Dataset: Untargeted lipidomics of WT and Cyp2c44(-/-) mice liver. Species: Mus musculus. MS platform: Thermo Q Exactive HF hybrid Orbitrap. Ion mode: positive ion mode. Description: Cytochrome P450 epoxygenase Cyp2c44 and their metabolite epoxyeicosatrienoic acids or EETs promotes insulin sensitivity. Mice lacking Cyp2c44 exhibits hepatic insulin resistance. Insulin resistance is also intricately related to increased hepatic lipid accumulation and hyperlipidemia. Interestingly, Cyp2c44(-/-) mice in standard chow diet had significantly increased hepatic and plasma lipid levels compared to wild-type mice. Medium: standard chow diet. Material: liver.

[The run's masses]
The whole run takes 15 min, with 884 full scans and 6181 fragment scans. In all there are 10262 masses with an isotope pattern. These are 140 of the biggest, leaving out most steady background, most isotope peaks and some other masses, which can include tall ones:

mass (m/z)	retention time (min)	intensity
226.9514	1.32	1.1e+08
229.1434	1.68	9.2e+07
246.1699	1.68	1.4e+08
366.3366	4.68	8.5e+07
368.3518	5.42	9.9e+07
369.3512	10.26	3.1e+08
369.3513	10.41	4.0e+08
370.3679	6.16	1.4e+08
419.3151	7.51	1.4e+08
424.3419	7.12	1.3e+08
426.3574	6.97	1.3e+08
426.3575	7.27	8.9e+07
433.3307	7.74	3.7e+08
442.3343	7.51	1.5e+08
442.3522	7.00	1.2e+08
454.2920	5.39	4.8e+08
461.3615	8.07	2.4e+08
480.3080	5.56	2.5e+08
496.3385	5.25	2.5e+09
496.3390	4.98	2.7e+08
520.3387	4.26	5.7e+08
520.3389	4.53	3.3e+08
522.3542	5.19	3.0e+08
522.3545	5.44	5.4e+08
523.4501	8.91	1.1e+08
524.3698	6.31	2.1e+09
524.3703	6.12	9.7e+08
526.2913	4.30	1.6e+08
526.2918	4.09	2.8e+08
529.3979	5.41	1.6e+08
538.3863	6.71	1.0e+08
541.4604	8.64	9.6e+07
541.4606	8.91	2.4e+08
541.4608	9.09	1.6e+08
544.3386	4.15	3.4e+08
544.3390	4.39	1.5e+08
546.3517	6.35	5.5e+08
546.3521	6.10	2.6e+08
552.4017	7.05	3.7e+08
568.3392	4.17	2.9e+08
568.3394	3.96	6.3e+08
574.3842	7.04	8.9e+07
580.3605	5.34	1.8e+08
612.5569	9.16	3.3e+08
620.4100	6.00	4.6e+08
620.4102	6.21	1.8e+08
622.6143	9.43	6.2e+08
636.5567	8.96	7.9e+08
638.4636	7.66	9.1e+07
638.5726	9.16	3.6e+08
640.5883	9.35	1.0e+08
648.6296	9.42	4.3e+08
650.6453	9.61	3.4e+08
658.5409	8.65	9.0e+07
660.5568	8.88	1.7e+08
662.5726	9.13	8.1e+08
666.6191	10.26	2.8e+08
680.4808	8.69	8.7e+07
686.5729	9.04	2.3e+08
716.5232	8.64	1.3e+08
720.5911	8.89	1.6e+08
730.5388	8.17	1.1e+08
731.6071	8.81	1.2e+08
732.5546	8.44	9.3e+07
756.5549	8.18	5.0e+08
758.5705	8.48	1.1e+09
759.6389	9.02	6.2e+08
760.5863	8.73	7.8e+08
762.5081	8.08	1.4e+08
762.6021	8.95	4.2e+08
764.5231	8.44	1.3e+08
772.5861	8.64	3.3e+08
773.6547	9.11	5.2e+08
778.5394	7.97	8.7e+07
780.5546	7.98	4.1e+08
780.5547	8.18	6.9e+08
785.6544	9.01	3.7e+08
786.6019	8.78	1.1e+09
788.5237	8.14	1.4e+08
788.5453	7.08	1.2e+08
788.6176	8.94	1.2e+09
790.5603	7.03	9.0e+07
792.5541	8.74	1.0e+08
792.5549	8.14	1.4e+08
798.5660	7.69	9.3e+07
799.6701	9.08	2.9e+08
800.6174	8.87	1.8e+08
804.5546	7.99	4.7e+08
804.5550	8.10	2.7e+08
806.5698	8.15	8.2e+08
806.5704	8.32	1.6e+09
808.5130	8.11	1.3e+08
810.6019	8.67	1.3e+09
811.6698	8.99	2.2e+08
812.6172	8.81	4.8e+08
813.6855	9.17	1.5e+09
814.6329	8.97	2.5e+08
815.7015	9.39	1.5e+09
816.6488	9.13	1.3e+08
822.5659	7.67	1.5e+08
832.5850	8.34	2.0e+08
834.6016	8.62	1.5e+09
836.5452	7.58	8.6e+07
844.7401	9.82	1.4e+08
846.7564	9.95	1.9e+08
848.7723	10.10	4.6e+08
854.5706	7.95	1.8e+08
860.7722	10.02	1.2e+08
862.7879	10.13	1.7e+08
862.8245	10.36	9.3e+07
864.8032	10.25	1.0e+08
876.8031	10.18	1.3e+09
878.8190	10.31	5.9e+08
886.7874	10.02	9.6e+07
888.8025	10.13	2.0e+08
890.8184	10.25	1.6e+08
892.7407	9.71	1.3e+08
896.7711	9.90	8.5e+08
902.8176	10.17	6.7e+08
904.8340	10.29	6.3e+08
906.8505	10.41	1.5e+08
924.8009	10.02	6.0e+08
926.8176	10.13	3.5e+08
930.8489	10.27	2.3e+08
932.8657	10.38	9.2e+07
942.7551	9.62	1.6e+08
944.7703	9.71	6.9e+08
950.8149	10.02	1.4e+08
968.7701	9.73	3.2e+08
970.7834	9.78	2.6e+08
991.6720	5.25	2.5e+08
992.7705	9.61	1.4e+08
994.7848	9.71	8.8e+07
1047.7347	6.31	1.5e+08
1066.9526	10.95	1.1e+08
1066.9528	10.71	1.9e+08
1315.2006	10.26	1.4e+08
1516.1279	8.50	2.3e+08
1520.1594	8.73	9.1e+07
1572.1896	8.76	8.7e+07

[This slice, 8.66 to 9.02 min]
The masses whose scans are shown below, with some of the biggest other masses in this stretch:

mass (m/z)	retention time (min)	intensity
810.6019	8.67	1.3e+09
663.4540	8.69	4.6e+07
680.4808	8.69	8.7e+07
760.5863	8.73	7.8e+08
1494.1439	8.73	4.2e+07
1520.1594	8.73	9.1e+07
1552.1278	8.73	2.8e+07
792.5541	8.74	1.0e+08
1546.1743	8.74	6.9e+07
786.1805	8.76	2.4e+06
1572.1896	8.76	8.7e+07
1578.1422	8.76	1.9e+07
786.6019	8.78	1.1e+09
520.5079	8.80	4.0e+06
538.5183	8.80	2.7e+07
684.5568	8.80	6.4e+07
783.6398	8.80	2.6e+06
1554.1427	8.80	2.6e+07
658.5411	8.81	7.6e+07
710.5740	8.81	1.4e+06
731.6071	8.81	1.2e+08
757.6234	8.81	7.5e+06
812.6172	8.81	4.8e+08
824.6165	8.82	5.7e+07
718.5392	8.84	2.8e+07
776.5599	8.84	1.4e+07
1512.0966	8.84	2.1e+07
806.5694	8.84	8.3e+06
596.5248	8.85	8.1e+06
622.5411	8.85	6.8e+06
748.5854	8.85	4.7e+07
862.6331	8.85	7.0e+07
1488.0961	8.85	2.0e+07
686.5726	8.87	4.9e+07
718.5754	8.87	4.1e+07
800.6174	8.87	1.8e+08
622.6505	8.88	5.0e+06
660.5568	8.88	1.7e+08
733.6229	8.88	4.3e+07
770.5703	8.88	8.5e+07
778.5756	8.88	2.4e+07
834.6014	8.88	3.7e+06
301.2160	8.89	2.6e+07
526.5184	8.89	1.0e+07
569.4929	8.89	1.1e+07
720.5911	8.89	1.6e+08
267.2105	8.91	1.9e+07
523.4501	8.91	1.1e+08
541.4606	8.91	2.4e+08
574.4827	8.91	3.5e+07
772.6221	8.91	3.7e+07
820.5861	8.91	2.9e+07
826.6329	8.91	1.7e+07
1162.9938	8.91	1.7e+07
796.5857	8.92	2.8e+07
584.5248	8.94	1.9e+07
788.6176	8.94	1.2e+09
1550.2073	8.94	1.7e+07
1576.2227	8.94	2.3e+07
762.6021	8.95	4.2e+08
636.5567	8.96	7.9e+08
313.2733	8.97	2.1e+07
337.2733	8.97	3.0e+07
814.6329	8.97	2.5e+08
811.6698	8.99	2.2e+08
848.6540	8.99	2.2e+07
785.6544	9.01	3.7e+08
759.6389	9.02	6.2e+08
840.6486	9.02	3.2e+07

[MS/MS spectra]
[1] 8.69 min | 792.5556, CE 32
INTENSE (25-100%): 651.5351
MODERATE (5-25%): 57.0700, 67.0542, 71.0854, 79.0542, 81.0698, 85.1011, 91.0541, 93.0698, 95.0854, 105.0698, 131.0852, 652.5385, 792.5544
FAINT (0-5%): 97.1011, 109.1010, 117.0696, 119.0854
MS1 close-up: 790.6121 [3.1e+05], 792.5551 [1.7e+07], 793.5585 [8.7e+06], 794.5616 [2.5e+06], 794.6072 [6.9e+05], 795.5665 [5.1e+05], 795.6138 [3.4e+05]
[M+H]+ of PE 40:6, C45H78NO8P (rule-based lipid annotation). Only the total of carbons and double bonds is known.
Assigned peaks:
  57.0700 = C4H9+
  67.0542 = C5H7+
  71.0854 = C5H11+
  79.0542 = C6H7+
  81.0698 = C6H9+
  85.1011 = C6H13+
  91.0541 = C7H7+
  93.0698 = C7H9+
  95.0854 = C7H11+
  105.0698 = C8H9+
  109.1010 = C8H13+
  117.0696 = C9H9+
  119.0854 = C9H11+
  131.0852 = C10H11+
  651.5351 = C43H71O4+
  792.5544 = C45H79NO8P+ (precursor)

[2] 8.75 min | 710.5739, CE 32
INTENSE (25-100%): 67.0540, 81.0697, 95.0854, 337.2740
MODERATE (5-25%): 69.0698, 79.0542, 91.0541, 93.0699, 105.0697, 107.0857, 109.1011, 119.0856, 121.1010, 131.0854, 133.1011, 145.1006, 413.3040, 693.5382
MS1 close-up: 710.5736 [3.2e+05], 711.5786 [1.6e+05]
[M+NH4]+ of DG 18:2_24:6, C45H72O5 (rule-based lipid annotation). Chain lengths come from the fragments; sn-positions and double-bond positions are open.
Assigned peaks:
  67.0540 = C5H7+
  69.0698 = C5H9+
  79.0542 = C6H7+
  81.0697 = C6H9+
  91.0541 = C7H7+
  93.0699 = C7H9+
  95.0854 = C7H11+
  105.0697 = C8H9+
  107.0857 = C8H11+
  109.1011 = C8H13+
  119.0856 = C9H11+
  131.0854 = C10H11+
  133.1011 = C10H13+
  145.1006 = C11H13+
  337.2740 = C21H37O3+
  413.3040 = C27H41O3+

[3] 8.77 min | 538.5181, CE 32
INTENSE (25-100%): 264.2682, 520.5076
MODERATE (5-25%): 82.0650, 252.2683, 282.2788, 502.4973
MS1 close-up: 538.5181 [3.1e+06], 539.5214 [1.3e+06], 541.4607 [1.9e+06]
The fragments point to ceramide: Cer 18:1;O2/16:0, C34H67NO3, [M+H]+. Double-bond positions are not determined.
Assigned peaks:
  82.0650 = C5H8N+
  252.2683 = C17H34N+
  264.2682 = C18H34N+
  282.2788 = C18H36NO+
  502.4973 = C34H64NO+ loss of 2 H2O
  520.5076 = C34H66NO2+ loss of H2O

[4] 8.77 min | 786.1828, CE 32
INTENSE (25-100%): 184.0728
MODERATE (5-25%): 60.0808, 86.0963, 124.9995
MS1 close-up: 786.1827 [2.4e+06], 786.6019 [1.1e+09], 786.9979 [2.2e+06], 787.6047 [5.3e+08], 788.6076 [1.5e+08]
Small ions: 86.0963 C5H12N+, 60.0808 C3H10N+. The spectrum may be mixed.

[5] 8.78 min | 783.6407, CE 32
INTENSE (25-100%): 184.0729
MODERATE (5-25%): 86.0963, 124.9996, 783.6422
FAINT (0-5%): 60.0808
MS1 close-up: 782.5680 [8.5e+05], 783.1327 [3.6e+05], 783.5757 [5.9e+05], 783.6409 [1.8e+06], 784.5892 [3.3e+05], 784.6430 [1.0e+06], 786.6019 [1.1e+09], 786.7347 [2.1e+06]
SM 40:3;O2, C45H87N2O6P, [M+H]+; sphingomyelin by its class-specific fragments.
Assigned peaks:
  86.0963 = C5H12N+
  124.9996 = C2H6O4P+
  184.0729 = C5H15NO4P+
  783.6422 = C45H88N2O6P+ (precursor)

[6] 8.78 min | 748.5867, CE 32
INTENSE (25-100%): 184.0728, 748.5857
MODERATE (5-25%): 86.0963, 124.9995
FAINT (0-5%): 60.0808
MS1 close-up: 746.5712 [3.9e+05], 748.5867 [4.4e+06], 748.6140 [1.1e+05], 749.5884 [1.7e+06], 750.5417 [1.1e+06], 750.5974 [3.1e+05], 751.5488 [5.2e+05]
phosphatidylcholine; PC 33:0; C41H82NO8P; [M+H]+.
Assigned peaks:
  60.0808 = C3H10N+
  86.0963 = C5H12N+
  124.9995 = C2H6O4P+
  184.0728 = C5H15NO4P+
  748.5857 = C41H83NO8P+ (precursor)

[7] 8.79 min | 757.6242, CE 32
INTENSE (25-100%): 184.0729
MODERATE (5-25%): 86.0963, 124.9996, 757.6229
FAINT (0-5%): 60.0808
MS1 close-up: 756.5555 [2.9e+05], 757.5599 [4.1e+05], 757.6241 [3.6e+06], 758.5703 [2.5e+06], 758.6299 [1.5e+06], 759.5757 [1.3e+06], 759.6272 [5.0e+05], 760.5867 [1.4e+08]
[M+H]+ of SM 38:2;O2, C43H85N2O6P (rule-based lipid annotation).
Assigned peaks:
  86.0963 = C5H12N+
  124.9996 = C2H6O4P+
  184.0729 = C5H15NO4P+
  757.6229 = C43H86N2O6P+ (precursor)

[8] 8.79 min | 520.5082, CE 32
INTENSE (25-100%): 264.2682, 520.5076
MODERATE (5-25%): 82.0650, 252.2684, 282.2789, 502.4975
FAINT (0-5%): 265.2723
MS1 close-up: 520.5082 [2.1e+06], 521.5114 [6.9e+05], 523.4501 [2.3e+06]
Elutes with scan 3, and together they fit one molecule, C34H67NO3, as [M+H]+ there and [M+H-H2O]+ here. The ion is then C34H66NO2+.
Assigned peaks:
  82.0650 = C5H8N+
  252.2684 = C17H34N+
  264.2682 = C18H34N+
  282.2789 = C18H36NO+
  502.4975 = C34H64NO+ loss of H2O
  520.5076 = C34H66NO2+ (precursor)

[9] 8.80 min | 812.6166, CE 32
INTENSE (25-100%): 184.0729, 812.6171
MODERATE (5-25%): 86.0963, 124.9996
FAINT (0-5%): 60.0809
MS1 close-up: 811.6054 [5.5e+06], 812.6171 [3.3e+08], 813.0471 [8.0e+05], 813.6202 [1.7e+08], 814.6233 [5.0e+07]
[M+H]+ of PC 38:3, C46H86NO8P (rule-based lipid annotation).
Assigned peaks:
  86.0963 = C5H12N+
  124.9996 = C2H6O4P+
  184.0729 = C5H15NO4P+
  812.6171 = C46H87NO8P+ (precursor)

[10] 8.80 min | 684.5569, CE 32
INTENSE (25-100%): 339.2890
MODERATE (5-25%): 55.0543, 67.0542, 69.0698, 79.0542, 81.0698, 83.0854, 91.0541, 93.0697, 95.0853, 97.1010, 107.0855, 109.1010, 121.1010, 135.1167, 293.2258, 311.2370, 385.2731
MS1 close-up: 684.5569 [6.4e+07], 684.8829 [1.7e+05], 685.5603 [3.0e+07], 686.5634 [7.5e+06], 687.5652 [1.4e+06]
Lipid: DG 18:1_22:6 (C43H70O5, [M+NH4]+). Chain lengths come from the fragments; sn-positions and double-bond positions are open.
Assigned peaks:
  55.0543 = C4H7+
  67.0542 = C5H7+
  69.0698 = C5H9+
  79.0542 = C6H7+
  81.0698 = C6H9+
  83.0854 = C6H11+
  91.0541 = C7H7+
  93.0697 = C7H9+
  95.0853 = C7H11+
  97.1010 = C7H13+
  107.0855 = C8H11+
  109.1010 = C8H13+
  135.1167 = C10H15+
  293.2258 = C22H29+
  311.2370 = C22H31O+
  339.2890 = C21H39O3+
  385.2731 = C25H37O3+

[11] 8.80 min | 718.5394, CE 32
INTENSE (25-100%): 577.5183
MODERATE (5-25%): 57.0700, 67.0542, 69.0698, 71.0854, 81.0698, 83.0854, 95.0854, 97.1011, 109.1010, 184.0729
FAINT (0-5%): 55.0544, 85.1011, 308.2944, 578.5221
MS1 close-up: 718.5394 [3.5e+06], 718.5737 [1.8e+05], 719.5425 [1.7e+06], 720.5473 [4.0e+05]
Ion formula C39H77NO8P+; adduct and structure open. (p = 1.00). Likely class: Glycerophospholipids.
Assigned peaks:
  55.0544 = C4H7+
  57.0700 = C4H9+
  67.0542 = C5H7+
  69.0698 = C5H9+
  71.0854 = C5H11+
  81.0698 = C6H9+
  83.0854 = C6H11+
  85.1011 = C6H13+
  95.0854 = C7H11+
  97.1011 = C7H13+
  109.1010 = C8H13+
  184.0729 = C5H15NO4P+
  577.5183 = C37H69O4+

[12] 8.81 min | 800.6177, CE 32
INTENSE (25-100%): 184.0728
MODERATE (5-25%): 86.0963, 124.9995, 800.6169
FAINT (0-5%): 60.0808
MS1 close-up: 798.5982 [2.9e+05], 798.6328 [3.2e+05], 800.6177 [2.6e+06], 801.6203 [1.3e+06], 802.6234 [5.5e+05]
Ion formula C45H87NO8P+; adduct and structure open. (p = 1.00). Likely class: Glycerophospholipids.
Assigned peaks:
  60.0808 = C3H10N+
  86.0963 = C5H12N+
  124.9995 = C2H6O4P+
  184.0728 = C5H15NO4P+
  800.6169 = C45H87NO8P+ (precursor)

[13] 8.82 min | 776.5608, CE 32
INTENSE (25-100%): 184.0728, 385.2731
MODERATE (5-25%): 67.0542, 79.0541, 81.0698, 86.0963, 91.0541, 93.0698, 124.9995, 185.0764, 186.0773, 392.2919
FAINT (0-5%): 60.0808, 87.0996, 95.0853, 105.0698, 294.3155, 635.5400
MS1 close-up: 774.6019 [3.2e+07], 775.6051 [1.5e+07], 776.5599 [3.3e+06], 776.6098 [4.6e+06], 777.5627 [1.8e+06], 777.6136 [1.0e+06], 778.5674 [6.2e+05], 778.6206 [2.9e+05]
Best ion formula, uncertain: C45H79NO7P+.
Assigned peaks:
  60.0808 = C3H10N+
  67.0542 = C5H7+
  79.0541 = C6H7+
  81.0698 = C6H9+
  86.0963 = C5H12N+
  91.0541 = C7H7+
  93.0698 = C7H9+
  124.9995 = C2H6O4P+
  184.0728 = C5H15NO4P+
  635.5400 = C43H71O3+

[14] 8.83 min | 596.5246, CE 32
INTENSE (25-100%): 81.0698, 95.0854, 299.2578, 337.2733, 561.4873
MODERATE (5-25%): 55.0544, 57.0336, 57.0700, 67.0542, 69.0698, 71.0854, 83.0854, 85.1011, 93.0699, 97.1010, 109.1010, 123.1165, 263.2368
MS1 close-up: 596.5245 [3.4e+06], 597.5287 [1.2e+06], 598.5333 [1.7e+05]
DG 15:0_18:2, C36H66O5, [M+NH4]+; diacylglycerol by its class-specific fragments.
Assigned peaks:
  55.0544 = C4H7+
  57.0336 = C3H5O+
  57.0700 = C4H9+
  67.0542 = C5H7+
  69.0698 = C5H9+
  71.0854 = C5H11+
  81.0698 = C6H9+
  83.0854 = C6H11+
  85.1011 = C6H13+
  93.0699 = C7H9+
  95.0854 = C7H11+
  97.1010 = C7H13+
  109.1010 = C8H13+
  263.2368 = C18H31O+
  299.2578 = C18H35O3+
  337.2733 = C21H37O3+
  561.4873 = C36H65O4+ loss of H2O + NH3

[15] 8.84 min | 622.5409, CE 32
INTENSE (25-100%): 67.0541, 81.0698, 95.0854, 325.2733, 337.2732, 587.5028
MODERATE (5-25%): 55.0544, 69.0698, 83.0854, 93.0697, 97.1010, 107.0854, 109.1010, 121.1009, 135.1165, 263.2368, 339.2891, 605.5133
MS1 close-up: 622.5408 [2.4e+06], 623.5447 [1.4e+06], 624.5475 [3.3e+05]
The fragments point to diacylglycerol: DG 17:1_18:2, C38H68O5, [M+NH4]+. Chain lengths come from the fragments; sn-positions and double-bond positions are open.
Assigned peaks:
  55.0544 = C4H7+
  67.0541 = C5H7+
  69.0698 = C5H9+
  81.0698 = C6H9+
  83.0854 = C6H11+
  93.0697 = C7H9+
  95.0854 = C7H11+
  97.1010 = C7H13+
  107.0854 = C8H11+
  109.1010 = C8H13+
  135.1165 = C10H15+
  263.2368 = C18H31O+
  325.2733 = C20H37O3+
  337.2732 = C21H37O3+
  339.2891 = C21H39O3+
  587.5028 = C38H67O4+ loss of H2O + NH3
  605.5133 = C38H69O5+ loss of NH3

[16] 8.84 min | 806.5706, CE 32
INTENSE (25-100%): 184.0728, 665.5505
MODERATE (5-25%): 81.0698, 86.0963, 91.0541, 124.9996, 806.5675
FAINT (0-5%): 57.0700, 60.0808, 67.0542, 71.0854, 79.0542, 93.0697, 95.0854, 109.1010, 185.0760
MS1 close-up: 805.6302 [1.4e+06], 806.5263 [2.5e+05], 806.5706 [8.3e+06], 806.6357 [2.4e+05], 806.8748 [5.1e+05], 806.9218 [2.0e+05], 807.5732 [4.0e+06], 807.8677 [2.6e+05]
Ion formula C46H81NO8P+; adduct and structure open. (p = 0.99). Likely class: Glycerophospholipids.
Assigned peaks:
  57.0700 = C4H9+
  60.0808 = C3H10N+
  67.0542 = C5H7+
  79.0542 = C6H7+
  81.0698 = C6H9+
  86.0963 = C5H12N+
  91.0541 = C7H7+
  95.0854 = C7H11+
  124.9996 = C2H6O4P+
  184.0728 = C5H15NO4P+
  665.5505 = C44H73O4+
  806.5675 = C46H81NO8P+ (precursor)

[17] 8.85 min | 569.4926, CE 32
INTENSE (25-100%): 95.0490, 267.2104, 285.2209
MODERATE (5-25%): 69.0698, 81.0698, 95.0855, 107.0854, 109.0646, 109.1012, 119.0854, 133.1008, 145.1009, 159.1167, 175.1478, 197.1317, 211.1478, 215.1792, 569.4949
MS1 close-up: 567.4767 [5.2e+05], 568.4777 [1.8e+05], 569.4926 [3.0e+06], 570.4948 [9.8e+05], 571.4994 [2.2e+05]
Best ion formula, uncertain: C38H65O3+. (p = 0.86).
Assigned peaks:
  69.0698 = C5H9+
  81.0698 = C6H9+
  95.0490 = C6H7O+
  95.0855 = C7H11+
  107.0854 = C8H11+
  109.0646 = C7H9O+
  109.1012 = C8H13+
  119.0854 = C9H11+
  133.1008 = C10H13+
  145.1009 = C11H13+
  159.1167 = C12H15+
  175.1478 = C13H19+
  197.1317 = C15H17+
  211.1478 = C16H19+
  215.1792 = C16H23+
  267.2104 = C20H27+
  285.2209 = C20H29O+
  569.4949 = C38H65O3+ (precursor)

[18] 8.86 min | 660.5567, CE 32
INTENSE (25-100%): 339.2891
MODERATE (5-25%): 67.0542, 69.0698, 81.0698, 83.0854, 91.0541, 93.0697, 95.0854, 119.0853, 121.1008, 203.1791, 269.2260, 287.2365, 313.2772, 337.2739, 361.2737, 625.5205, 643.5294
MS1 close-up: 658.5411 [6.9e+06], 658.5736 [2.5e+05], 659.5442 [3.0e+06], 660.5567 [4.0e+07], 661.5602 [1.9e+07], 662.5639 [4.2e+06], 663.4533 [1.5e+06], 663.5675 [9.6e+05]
[M+NH4]+ of DG 18:1_20:4, C41H70O5 (rule-based lipid annotation). Double-bond positions are not determined.
Assigned peaks:
  67.0542 = C5H7+
  69.0698 = C5H9+
  81.0698 = C6H9+
  83.0854 = C6H11+
  91.0541 = C7H7+
  93.0697 = C7H9+
  95.0854 = C7H11+
  119.0853 = C9H11+
  203.1791 = C15H23+
  269.2260 = C20H29+
  287.2365 = C20H31O+
  313.2772 = C22H35N+•
  337.2739 = C21H37O3+
  339.2891 = C21H39O3+
  361.2737 = C23H37O3+
  625.5205 = C41H69O4+ loss of H2O + NH3
  643.5294 = C41H71O5+ loss of NH3

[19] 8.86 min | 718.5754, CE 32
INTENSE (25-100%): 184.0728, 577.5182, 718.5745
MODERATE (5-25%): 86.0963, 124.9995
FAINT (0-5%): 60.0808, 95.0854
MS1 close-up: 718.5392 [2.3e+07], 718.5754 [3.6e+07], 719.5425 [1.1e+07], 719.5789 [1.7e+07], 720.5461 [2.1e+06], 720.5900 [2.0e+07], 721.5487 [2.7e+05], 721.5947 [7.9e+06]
[M+H]+ of PC O-32:1, C40H80NO7P (rule-based lipid annotation).
Assigned peaks:
  60.0808 = C3H10N+
  86.0963 = C5H12N+
  124.9995 = C2H6O4P+
  184.0728 = C5H15NO4P+
  577.5182 = C37H69O4+
  718.5745 = C40H81NO7P+ (precursor)

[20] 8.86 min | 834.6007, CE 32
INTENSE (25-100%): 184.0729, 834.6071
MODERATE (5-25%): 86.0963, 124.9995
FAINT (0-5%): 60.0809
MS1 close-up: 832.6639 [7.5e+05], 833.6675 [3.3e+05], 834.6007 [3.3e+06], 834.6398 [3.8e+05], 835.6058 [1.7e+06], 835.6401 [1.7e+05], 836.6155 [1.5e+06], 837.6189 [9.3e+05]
[M+H]+ of PC 40:6, C48H84NO8P. (p = 0.98).
Assigned peaks:
  86.0963 = C5H12N+
  124.9995 = C2H6O4P+
  184.0729 = C5H15NO4P+
  834.6071 = C48H85NO8P+ (precursor)

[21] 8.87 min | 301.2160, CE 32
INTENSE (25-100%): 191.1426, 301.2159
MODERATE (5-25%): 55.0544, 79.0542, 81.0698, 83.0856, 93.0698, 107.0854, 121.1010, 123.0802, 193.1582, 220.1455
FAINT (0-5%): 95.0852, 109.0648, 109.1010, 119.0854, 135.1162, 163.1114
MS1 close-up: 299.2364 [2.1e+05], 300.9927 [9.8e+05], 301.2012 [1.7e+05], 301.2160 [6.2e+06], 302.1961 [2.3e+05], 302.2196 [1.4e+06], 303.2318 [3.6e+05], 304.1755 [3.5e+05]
Ion formula C20H29O2+; adduct and structure open. (p = 0.99).
Assigned peaks:
  55.0544 = C4H7+
  79.0542 = C6H7+
  81.0698 = C6H9+
  83.0856 = C6H11+
  93.0698 = C7H9+
  95.0852 = C7H11+
  107.0854 = C8H11+
  109.0648 = C7H9O+
  109.1010 = C8H13+
  119.0854 = C9H11+
  135.1162 = C10H15+
  163.1114 = C11H15O+
  191.1426 = C13H19O+
  193.1582 = C13H21O+
  220.1455 = C14H20O2+•
  301.2159 = C20H29O2+ (precursor)

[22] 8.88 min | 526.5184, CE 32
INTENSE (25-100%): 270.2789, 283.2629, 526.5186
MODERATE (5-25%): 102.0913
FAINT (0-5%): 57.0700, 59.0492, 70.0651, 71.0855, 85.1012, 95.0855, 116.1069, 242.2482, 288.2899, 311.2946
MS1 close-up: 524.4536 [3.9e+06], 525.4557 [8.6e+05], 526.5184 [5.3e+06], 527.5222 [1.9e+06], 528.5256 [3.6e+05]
Ion formula C33H68NO3+; adduct and structure open. (p = 0.98).
Assigned peaks:
  57.0700 = C4H9+
  59.0492 = C3H7O+
  71.0855 = C5H11+
  85.1012 = C6H13+
  270.2789 = C17H36NO+
  283.2629 = C18H35O2+
  288.2899 = C17H38NO2+
  526.5186 = C33H68NO3+ (precursor)

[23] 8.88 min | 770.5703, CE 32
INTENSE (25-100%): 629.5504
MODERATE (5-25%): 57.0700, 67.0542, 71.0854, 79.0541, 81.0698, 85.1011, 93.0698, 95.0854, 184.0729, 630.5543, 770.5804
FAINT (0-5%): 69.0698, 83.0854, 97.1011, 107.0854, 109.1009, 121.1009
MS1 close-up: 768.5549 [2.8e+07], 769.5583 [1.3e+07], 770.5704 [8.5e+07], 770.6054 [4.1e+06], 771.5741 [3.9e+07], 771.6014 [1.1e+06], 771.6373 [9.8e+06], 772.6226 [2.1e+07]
Ion formula C43H81NO8P+; adduct and structure open. (p = 1.00). Likely class: Glycerophospholipids.
Assigned peaks:
  57.0700 = C4H9+
  67.0542 = C5H7+
  69.0698 = C5H9+
  71.0854 = C5H11+
  79.0541 = C6H7+
  81.0698 = C6H9+
  85.1011 = C6H13+
  93.0698 = C7H9+
  95.0854 = C7H11+
  107.0854 = C8H11+
  109.1009 = C8H13+
  184.0729 = C5H15NO4P+
  629.5504 = C41H73O4+

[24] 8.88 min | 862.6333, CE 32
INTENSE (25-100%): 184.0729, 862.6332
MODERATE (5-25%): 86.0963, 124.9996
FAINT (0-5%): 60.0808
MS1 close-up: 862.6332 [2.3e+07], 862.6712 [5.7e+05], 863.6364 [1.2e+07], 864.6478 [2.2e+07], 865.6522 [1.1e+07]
Level 3: PC 42:6 | C50H88NO8P | [M+H]+.
Assigned peaks:
  86.0963 = C5H12N+
  124.9996 = C2H6O4P+
  184.0729 = C5H15NO4P+
  862.6332 = C50H89NO8P+ (precursor)

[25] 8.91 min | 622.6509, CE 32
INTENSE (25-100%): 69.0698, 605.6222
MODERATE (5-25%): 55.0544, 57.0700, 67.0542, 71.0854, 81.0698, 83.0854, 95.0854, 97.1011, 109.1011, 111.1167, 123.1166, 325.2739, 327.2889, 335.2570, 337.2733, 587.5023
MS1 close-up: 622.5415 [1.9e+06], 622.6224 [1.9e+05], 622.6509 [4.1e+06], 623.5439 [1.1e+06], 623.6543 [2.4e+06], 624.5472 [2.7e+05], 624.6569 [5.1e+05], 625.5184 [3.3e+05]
Best ion formula, uncertain: C41H84NO2+. (p = 0.53).
Assigned peaks:
  55.0544 = C4H7+
  57.0700 = C4H9+
  67.0542 = C5H7+
  69.0698 = C5H9+
  71.0854 = C5H11+
  81.0698 = C6H9+
  83.0854 = C6H11+
  95.0854 = C7H11+
  97.1011 = C7H13+
  109.1011 = C8H13+
  111.1167 = C8H15+
  605.6222 = C41H81O2+ loss of NH3

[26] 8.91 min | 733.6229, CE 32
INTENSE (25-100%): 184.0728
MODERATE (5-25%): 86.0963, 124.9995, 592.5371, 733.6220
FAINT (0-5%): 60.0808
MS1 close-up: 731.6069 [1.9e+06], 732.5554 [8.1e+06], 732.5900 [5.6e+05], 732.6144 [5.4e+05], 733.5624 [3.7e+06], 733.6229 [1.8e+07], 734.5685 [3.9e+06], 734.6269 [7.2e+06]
Lipid: SM 36:0;O2 (C41H85N2O6P, [M+H]+).
Assigned peaks:
  86.0963 = C5H12N+
  124.9995 = C2H6O4P+
  184.0728 = C5H15NO4P+
  733.6220 = C41H86N2O6P+ (precursor)

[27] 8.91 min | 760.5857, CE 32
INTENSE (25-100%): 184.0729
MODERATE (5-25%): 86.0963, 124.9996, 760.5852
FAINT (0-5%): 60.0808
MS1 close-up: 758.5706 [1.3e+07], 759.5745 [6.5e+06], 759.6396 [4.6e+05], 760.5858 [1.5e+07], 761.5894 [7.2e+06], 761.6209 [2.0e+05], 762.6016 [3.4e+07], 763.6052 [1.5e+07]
phosphatidylcholine; PC 34:1; C42H82NO8P; [M+H]+.
Assigned peaks:
  60.0808 = C3H10N+
  86.0963 = C5H12N+
  124.9996 = C2H6O4P+
  184.0729 = C5H15NO4P+
  760.5852 = C42H83NO8P+ (precursor)

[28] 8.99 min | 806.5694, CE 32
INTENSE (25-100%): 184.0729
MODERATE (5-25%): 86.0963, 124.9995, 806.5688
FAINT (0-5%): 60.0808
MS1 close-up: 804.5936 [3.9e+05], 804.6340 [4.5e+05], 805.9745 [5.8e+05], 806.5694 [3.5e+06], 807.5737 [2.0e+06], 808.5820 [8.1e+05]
PC 38:6, C46H80NO8P, [M+H]+; phosphatidylcholine by its class-specific fragments.
Assigned peaks:
  86.0963 = C5H12N+
  124.9995 = C2H6O4P+
  184.0729 = C5H15NO4P+
  806.5688 = C46H81NO8P+ (precursor)

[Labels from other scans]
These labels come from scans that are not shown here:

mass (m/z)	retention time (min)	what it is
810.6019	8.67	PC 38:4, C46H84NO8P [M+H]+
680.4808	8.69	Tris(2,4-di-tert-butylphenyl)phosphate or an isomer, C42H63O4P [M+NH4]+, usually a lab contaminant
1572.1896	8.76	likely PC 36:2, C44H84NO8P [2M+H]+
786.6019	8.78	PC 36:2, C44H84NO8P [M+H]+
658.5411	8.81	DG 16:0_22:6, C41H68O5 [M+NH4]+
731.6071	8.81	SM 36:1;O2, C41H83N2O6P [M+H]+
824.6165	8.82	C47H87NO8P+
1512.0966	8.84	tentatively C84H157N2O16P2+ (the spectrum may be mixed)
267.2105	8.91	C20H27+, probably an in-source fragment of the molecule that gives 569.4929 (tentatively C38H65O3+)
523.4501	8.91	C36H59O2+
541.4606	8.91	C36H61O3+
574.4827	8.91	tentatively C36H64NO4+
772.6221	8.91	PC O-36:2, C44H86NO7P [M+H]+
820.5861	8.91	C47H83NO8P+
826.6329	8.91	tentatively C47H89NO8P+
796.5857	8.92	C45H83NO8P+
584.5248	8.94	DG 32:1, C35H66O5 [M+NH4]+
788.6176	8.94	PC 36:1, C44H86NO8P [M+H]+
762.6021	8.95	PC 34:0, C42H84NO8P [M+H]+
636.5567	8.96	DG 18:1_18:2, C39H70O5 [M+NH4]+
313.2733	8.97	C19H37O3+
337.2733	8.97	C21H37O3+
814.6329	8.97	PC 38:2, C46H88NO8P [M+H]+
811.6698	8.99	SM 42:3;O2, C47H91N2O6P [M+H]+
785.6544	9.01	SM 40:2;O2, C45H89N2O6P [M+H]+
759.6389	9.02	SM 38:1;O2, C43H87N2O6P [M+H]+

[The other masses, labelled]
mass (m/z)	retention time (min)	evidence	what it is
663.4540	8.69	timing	probably [M+H]+ of the molecule that gives 680.4808 (Tris(2,4-di-tert-butylphenyl)phosphate or an isomer), usually a lab contaminant
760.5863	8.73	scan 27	PC 34:1, C42H82NO8P [M+H]+
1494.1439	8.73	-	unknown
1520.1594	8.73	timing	probably [2M+H]+ of the molecule that gives 760.5863 (PC 34:1)
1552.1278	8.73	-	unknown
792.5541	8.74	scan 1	PE 40:6, C45H78NO8P [M+H]+
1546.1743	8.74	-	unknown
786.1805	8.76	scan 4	unknown
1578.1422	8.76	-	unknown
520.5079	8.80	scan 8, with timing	probably [M+H-H2O]+ of the molecule that gives 538.5183 (Cer 18:1;O2/16:0)
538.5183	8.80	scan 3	Cer 18:1;O2/16:0, C34H67NO3 [M+H]+
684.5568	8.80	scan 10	DG 18:1_22:6, C43H70O5 [M+NH4]+
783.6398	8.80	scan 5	SM 40:3;O2, C45H87N2O6P [M+H]+
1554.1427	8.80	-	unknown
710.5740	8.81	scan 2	DG 18:2_24:6, C45H72O5 [M+NH4]+
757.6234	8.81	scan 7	SM 38:2;O2, C43H85N2O6P [M+H]+
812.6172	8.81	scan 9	PC 38:3, C46H86NO8P [M+H]+
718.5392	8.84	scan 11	C39H77NO8P+
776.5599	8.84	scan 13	tentatively C45H79NO7P+
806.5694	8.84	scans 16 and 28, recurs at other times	PC 38:6, C46H80NO8P [M+H]+ (perhaps background, or a peak's tail)
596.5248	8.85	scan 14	DG 15:0_18:2, C36H66O5 [M+NH4]+
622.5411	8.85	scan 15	DG 17:1_18:2, C38H68O5 [M+NH4]+
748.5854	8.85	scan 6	PC 33:0, C41H82NO8P [M+H]+
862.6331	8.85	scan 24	PC 42:6, C50H88NO8P [M+H]+
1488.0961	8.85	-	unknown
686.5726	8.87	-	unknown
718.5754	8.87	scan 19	PC O-32:1, C40H80NO7P [M+H]+
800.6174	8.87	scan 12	C45H87NO8P+
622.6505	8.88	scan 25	tentatively C41H84NO2+
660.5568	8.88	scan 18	DG 18:1_20:4, C41H70O5 [M+NH4]+
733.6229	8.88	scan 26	SM 36:0;O2, C41H85N2O6P [M+H]+
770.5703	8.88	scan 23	C43H81NO8P+
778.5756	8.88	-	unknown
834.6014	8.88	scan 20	PC 40:6, C48H84NO8P [M+H]+
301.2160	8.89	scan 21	C20H29O2+
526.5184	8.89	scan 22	C33H68NO3+
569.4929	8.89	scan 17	tentatively C38H65O3+
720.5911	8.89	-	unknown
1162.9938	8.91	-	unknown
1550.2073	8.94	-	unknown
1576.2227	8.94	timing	probably [2M+H]+ of the molecule that gives 788.6176 (PC 36:1)
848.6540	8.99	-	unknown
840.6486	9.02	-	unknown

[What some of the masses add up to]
- At 8.69 min, 2 masses probably come from one molecule, Tris(2,4-di-tert-butylphenyl)phosphate or an isomer (C42H63O4P), usually a lab contaminant: 680.4808 [M+NH4]+ and 663.4540 [M+H]+.
- At 8.73 min, 2 masses probably come from one molecule, PC 34:1 (C42H82NO8P): 760.5863 [M+H]+ and 1520.1594 [2M+H]+.
- At 8.80 min, 2 masses probably come from one molecule, Cer 18:1;O2/16:0 (C34H67NO3): 538.5183 [M+H]+ and 520.5079 [M+H-H2O]+.
- At 8.94 min, 2 masses probably come from one molecule, PC 36:1 (C44H86NO8P): 788.6176 [M+H]+ and 1576.2227 [2M+H]+.